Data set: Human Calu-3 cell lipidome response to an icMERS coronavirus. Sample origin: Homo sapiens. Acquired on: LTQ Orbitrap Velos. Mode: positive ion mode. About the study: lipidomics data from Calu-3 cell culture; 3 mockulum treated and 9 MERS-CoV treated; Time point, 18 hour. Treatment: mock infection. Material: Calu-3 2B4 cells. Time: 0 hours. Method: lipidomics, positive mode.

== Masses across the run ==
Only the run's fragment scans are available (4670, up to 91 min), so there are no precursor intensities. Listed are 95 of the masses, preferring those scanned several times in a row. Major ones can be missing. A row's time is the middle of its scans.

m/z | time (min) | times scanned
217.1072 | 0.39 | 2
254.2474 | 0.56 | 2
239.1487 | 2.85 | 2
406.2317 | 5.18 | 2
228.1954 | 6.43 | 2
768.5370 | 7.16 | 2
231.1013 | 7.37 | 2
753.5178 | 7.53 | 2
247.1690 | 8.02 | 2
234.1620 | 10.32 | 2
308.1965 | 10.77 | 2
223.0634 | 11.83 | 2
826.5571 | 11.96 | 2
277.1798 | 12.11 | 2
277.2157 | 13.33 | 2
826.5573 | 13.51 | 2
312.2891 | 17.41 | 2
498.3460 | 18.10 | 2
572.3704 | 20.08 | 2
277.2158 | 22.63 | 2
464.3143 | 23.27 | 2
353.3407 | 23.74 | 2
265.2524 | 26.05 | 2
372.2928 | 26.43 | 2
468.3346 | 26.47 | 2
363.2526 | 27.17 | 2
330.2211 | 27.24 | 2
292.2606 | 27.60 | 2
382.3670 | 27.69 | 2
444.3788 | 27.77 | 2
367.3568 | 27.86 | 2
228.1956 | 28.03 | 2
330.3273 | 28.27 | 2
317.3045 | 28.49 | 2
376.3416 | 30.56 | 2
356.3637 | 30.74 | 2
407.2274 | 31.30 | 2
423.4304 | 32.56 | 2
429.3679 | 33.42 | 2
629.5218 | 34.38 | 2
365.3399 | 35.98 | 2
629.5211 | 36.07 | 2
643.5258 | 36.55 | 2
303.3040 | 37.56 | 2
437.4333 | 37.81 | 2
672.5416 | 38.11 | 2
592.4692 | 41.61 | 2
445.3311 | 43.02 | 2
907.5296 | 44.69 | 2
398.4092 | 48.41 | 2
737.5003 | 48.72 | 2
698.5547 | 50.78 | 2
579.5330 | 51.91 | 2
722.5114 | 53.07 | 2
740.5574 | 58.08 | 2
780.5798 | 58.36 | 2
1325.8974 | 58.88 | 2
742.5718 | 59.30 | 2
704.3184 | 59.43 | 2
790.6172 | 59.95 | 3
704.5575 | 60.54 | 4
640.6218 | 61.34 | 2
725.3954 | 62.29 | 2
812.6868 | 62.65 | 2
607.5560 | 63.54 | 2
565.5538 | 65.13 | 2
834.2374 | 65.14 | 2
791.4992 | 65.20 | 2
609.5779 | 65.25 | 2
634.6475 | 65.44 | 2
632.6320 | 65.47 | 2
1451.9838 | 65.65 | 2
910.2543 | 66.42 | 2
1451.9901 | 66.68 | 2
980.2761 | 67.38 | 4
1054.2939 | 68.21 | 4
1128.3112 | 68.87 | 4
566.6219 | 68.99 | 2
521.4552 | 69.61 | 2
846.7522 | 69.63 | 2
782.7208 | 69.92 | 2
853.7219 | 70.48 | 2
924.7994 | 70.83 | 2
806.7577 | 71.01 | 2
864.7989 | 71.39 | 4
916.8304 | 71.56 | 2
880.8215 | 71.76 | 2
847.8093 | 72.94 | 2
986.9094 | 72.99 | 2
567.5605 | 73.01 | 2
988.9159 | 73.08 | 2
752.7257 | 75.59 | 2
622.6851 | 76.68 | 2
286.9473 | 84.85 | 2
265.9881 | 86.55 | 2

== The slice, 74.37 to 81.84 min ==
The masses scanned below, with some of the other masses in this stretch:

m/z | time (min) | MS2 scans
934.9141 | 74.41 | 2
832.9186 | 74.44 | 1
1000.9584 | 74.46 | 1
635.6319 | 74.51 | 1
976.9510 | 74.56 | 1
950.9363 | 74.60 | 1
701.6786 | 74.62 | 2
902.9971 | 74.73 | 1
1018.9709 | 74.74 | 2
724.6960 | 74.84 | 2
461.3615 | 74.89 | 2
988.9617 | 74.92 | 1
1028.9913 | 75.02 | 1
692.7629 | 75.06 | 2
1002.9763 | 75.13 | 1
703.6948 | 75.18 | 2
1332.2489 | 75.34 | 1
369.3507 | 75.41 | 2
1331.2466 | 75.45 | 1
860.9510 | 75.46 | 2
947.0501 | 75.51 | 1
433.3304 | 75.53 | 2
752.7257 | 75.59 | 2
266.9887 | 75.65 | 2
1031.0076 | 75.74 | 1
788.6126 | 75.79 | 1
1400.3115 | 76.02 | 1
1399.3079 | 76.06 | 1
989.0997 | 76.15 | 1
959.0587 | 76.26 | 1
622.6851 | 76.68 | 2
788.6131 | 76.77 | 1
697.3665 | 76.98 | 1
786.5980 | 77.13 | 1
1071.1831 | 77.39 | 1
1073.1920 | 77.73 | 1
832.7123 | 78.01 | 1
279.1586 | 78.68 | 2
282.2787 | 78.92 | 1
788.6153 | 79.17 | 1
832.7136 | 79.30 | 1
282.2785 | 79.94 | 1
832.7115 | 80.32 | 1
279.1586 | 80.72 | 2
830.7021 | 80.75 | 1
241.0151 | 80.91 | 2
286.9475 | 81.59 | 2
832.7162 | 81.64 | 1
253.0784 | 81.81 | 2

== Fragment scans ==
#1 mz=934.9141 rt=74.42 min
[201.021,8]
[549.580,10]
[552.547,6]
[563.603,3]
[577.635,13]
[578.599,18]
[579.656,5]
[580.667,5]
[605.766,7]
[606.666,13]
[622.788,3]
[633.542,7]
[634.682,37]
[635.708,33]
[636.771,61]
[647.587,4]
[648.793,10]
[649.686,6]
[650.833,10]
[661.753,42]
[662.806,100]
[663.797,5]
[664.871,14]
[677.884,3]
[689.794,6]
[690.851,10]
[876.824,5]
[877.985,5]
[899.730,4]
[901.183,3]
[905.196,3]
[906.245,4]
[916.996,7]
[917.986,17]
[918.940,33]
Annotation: Ion formula probably C60H120NO5+. A better scan would help confirm this.

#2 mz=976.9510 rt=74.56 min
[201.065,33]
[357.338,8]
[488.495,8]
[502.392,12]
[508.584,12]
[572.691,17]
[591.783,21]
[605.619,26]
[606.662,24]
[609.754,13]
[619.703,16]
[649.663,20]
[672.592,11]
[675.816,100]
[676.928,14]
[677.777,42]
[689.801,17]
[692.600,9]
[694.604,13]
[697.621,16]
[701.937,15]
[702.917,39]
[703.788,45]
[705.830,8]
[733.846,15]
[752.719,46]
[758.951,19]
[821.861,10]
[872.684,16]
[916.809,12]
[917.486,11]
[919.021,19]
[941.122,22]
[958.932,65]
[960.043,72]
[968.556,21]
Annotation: Ion formula probably C63H124NO5+. What was isolated is the M+2 isotope of that ion.

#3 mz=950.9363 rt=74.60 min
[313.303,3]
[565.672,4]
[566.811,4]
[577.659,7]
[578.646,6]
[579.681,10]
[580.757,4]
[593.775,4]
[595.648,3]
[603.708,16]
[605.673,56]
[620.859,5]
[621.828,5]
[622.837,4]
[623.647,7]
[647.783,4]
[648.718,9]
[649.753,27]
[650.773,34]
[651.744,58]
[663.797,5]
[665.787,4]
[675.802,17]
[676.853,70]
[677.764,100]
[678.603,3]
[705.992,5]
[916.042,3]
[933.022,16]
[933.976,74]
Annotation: Ion formula probably C61H122NO5+. What was isolated is the M+2 isotope of that ion.

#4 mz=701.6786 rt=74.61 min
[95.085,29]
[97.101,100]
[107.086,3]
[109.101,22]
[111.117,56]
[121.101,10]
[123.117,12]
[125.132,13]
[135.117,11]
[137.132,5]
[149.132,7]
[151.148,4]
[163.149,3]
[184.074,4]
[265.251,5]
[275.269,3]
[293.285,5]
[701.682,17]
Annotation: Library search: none. Formula candidates: C47H89O3+ 0.78. The first would be C47H88O3 as [M+H]+. If C47H89O3+: peaks explained: 265.251 C18H33O+, 151.148 C11H19+, 149.132 C11H17+, 137.132 C10H17+, 135.117 C10H15+, 125.132 C9H17+, 123.117 C9H15+, 121.101 C9H13+, 111.117 C8H15+, 109.101 C8H13+, 97.101 C7H13+, 95.085 C7H11+.

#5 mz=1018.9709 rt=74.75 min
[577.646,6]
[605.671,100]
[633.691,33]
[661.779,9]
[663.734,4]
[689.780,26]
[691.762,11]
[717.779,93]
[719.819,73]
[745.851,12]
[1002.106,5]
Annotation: Ion formula probably C65H128NO6+. A better scan would help confirm this.

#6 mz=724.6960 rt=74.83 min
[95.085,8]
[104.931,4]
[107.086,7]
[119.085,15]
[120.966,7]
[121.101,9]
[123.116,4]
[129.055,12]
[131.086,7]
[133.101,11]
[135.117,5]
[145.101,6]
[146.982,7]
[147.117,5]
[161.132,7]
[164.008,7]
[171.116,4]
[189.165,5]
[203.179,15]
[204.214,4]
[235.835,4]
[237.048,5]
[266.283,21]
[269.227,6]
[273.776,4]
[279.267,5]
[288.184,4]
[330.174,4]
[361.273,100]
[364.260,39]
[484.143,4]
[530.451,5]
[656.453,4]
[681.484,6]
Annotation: Ion formula probably C49H90NO2+. A better scan would help confirm this.

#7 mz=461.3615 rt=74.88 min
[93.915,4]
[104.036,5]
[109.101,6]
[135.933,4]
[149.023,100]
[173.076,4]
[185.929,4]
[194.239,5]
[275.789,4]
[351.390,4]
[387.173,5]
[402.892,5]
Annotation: Ion formula probably C29H49O4+. Estimated probability 0.74.
Chance of each structure for C29H48O4 [M+H]+:
  1-O-decyl 2-O-undecyl benzene-1,2-dicarboxylate, CCCCCCCCCCCOC(=O)c1ccccc1C(=O)OCCCCCCCCCC (0.13)
  1-O-decyl 2-O-(9-methyldecyl) benzene-1,2-dicarboxylate, CCCCCCCCCCOC(=O)c1ccccc1C(=O)OCCCCCCCCC(C)C (0.06)
  1-O-hexadecyl 2-O-(3-methylbutyl) benzene-1,2-dicarboxylate, CCCCCCCCCCCCCCCCOC(=O)c1ccccc1C(=O)OCCC(C)C (0.04)
  CCCCCCCCCCCCCCOC(=O)c1ccccc1C(=O)OC(C)CCC(C)C (0.04)
  2-O-(8-methylnonyl) 1-O-undecyl benzene-1,2-dicarboxylate, CCCCCCCCCCCOC(=O)c1ccccc1C(=O)OCCCCCCCC(C)C (0.04)
  not listed (0.69)
Peak formulas, by exact mass:
  109.101 C8H13+
  149.023 C8H5O3+

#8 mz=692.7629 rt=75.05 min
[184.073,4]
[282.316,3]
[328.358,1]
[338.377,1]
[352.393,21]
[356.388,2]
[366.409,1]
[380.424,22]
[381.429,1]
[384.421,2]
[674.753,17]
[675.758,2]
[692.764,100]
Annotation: Likely inorganic or metal-containing ion. A better scan would help confirm this. Estimated probability 0.78.

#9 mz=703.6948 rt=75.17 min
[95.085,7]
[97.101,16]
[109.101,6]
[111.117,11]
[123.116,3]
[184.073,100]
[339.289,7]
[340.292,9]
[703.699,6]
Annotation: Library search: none. No formula scored well. By mass alone: 111.117 C8H15+, 109.101 C8H13+, 97.101 C7H13+, 95.085 C7H11+.

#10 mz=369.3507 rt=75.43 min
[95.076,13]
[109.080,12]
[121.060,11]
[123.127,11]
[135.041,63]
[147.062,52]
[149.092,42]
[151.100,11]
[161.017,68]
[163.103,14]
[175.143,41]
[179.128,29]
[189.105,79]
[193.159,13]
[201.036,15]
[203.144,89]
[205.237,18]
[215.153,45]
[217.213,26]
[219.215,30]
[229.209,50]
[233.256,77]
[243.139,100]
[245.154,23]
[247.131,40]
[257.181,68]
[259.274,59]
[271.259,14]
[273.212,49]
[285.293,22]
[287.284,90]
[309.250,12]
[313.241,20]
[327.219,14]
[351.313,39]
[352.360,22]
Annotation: Ion formula C27H45+; adduct and structure open. A better scan would help confirm this. Some main peaks are unassigned, so the spectrum may be mixed.

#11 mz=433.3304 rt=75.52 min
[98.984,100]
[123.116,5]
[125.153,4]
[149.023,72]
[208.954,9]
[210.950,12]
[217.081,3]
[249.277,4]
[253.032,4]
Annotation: Ion formula probably C27H45O4+.

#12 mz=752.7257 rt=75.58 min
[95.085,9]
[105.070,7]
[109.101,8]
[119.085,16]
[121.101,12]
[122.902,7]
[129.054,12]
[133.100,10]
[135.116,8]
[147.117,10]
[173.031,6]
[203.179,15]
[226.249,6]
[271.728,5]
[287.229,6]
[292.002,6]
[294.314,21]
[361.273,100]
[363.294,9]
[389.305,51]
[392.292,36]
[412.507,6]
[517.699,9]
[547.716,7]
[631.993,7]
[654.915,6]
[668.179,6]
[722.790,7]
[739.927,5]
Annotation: Ion formula probably C51H94NO2+. A better scan would help confirm this.

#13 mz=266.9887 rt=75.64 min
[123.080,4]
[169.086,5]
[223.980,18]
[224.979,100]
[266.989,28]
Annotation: Likely inorganic or metal-containing ion. Estimated probability 0.80.

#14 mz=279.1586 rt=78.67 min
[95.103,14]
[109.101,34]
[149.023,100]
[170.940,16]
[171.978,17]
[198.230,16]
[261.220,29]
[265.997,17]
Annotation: Likely formula C16H22O4 ([M+H]+, ion C16H23O4+). Estimated probability 0.95. Likely class: Benzene and substituted derivatives.
Peak formulas, by exact mass:
  109.101 C8H13+
  149.023 C8H5O3+

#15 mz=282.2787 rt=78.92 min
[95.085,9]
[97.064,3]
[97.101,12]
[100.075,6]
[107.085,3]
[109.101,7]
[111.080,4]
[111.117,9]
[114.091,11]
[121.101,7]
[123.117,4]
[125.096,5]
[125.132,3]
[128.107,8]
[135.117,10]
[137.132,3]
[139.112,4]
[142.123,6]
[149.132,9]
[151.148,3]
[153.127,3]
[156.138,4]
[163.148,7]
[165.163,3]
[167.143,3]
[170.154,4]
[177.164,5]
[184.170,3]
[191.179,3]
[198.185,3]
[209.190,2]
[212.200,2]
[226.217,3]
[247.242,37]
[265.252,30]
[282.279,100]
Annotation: C18H35NO, seen as [M+H]+: FA 18:1 amide. Belongs to fatty acid amide.
Peak formulas, by exact mass:
  95.085 C7H11+
  97.064 C6H9O+
  97.101 C7H13+
  100.075 C5H10NO+
  107.085 C8H11+
  109.101 C8H13+
  111.080 C7H11O+
  111.117 C8H15+
  114.091 C6H12NO+
  121.101 C9H13+
  123.117 C9H15+
  125.096 C8H13O+
  125.132 C9H17+
  128.107 C7H14NO+
  135.117 C10H15+
  137.132 C10H17+
  139.112 C9H15O+
  142.123 C8H16NO+
  149.132 C11H17+
  151.148 C11H19+
  153.127 C10H17O+
  156.138 C9H18NO+
  165.163 C12H21+
  167.143 C11H19O+
  170.154 C10H20NO+
  184.170 C11H22NO+ (loss of C7H14)
  198.185 C12H24NO+ (loss of C6H12)
  212.200 C13H26NO+ (loss of C5H10)
  226.217 C14H28NO+ (loss of C4H8)
  247.242 C18H31+ (loss of H2O + NH3)
  265.252 C18H33O+ (loss of NH3)
  282.279 C18H36NO+ (precursor)

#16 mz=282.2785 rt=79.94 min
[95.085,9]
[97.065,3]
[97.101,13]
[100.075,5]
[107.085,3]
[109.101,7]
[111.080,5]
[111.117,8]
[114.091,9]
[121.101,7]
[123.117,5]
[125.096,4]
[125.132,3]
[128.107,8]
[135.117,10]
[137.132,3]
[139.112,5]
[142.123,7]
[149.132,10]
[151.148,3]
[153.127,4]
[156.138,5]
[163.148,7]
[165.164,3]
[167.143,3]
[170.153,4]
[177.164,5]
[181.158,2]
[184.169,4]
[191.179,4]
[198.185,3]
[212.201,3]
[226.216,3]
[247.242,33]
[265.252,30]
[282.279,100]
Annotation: FA 18:1 amide, C18H35NO, [M+H]+ (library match). (fatty acid amide).
Peak formulas, by exact mass:
  95.085 C7H11+
  97.065 C6H9O+
  97.101 C7H13+
  100.075 C5H10NO+
  107.085 C8H11+
  109.101 C8H13+
  111.080 C7H11O+
  111.117 C8H15+
  114.091 C6H12NO+
  121.101 C9H13+
  123.117 C9H15+
  125.096 C8H13O+
  125.132 C9H17+
  128.107 C7H14NO+
  135.117 C10H15+
  137.132 C10H17+
  139.112 C9H15O+
  142.123 C8H16NO+
  149.132 C11H17+
  151.148 C11H19+
  153.127 C10H17O+
  156.138 C9H18NO+
  165.164 C12H21+
  167.143 C11H19O+
  170.153 C10H20NO+
  181.158 C12H21O+
  184.169 C11H22NO+ (loss of C7H14)
  198.185 C12H24NO+ (loss of C6H12)
  212.201 C13H26NO+ (loss of C5H10)
  226.216 C14H28NO+ (loss of C4H8)
  247.242 C18H31+ (loss of H2O + NH3)
  265.252 C18H33O+ (loss of NH3)
  282.279 C18H36NO+ (precursor)

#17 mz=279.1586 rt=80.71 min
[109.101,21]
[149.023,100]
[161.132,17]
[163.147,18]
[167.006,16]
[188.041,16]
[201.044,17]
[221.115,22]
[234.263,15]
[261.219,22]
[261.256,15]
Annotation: Likely formula C16H22O4 ([M+H]+, ion C16H23O4+). Estimated probability 0.95. Likely class: Benzene and substituted derivatives.
Chance of each structure for C16H22O4 [M+H]+:
  Dibutyl phthalate, CCCCOC(=O)c1ccccc1C(=O)OCCCC (0.30)
  Diisobutyl phthalate, CC(C)COC(=O)c1ccccc1C(=O)OCC(C)C (0.03)
  not listed (0.67)
Peak formulas, by exact mass:
  109.101 C8H13+
  149.023 C8H5O3+
  161.132 C12H17+
  163.147 C12H19+

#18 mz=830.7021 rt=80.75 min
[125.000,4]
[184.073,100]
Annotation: Lipid PC O-40:1 (C48H96NO7P, [M+H]+); chains and positions are not fixed. Estimated probability 0.95.
Peak formulas, by exact mass:
  184.073 C5H15NO4P+

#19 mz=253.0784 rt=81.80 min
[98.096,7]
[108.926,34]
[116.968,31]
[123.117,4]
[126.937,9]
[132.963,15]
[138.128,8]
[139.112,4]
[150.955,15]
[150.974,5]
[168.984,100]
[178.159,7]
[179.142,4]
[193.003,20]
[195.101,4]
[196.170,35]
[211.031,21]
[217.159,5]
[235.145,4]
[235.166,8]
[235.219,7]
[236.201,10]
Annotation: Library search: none. No formula scored well. Precursor loses C3H6 to 211.031. By mass alone: 98.096 C6H12N+.

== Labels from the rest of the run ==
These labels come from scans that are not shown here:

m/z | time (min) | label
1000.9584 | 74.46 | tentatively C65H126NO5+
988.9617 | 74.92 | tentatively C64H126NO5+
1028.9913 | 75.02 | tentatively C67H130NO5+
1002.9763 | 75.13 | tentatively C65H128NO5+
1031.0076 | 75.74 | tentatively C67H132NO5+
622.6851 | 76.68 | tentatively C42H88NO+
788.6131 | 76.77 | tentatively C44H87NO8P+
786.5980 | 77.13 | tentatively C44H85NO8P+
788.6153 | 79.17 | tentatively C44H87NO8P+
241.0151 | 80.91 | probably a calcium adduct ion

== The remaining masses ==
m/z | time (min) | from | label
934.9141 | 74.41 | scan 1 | tentatively C60H120NO5+
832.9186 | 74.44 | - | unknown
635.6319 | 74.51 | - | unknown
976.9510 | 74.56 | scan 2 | perhaps an isotope peak of C63H124NO5+
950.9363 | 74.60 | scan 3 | perhaps an isotope peak of C61H122NO5+
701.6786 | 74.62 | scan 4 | unknown
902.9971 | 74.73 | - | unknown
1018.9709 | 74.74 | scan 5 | tentatively C65H128NO6+
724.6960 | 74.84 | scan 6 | tentatively C49H90NO2+
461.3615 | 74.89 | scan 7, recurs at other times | tentatively C29H49O4+ (perhaps background, or a peak's tail)
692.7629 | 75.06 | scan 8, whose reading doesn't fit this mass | unknown
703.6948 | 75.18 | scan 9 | unknown
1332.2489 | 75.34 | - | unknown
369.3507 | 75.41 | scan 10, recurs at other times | probably C27H45+ (the spectrum may be mixed) (perhaps background, or a peak's tail)
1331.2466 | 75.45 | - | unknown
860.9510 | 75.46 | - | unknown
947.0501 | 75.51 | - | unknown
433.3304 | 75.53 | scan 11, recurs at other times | tentatively C27H45O4+ (perhaps background, or a peak's tail)
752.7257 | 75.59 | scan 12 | tentatively C51H94NO2+
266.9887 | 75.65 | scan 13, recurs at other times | probably an inorganic or metal-containing ion (perhaps background, or a peak's tail)
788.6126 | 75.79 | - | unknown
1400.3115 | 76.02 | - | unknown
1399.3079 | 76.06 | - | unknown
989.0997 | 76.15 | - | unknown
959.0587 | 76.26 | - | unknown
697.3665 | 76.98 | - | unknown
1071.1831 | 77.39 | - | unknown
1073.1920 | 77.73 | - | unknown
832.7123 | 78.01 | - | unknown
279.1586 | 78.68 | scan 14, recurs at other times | probably C16H22O4 [M+H]+ (perhaps background, or a peak's tail)
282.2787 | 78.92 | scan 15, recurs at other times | putatively FA 18:1 amide, C18H35NO [M+H]+, usually a lab contaminant (perhaps background, or a peak's tail)
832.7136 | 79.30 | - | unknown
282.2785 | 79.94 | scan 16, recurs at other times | putatively FA 18:1 amide, C18H35NO [M+H]+, usually a lab contaminant (perhaps background, or a peak's tail)
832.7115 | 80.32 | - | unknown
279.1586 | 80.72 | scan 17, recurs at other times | probably C16H22O4 [M+H]+ (perhaps background, or a peak's tail)
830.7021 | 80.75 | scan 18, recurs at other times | PC O-40:1, C48H96NO7P [M+H]+ (perhaps background, or a peak's tail)
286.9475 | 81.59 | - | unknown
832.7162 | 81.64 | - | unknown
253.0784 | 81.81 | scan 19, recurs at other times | unknown (perhaps background, or a peak's tail)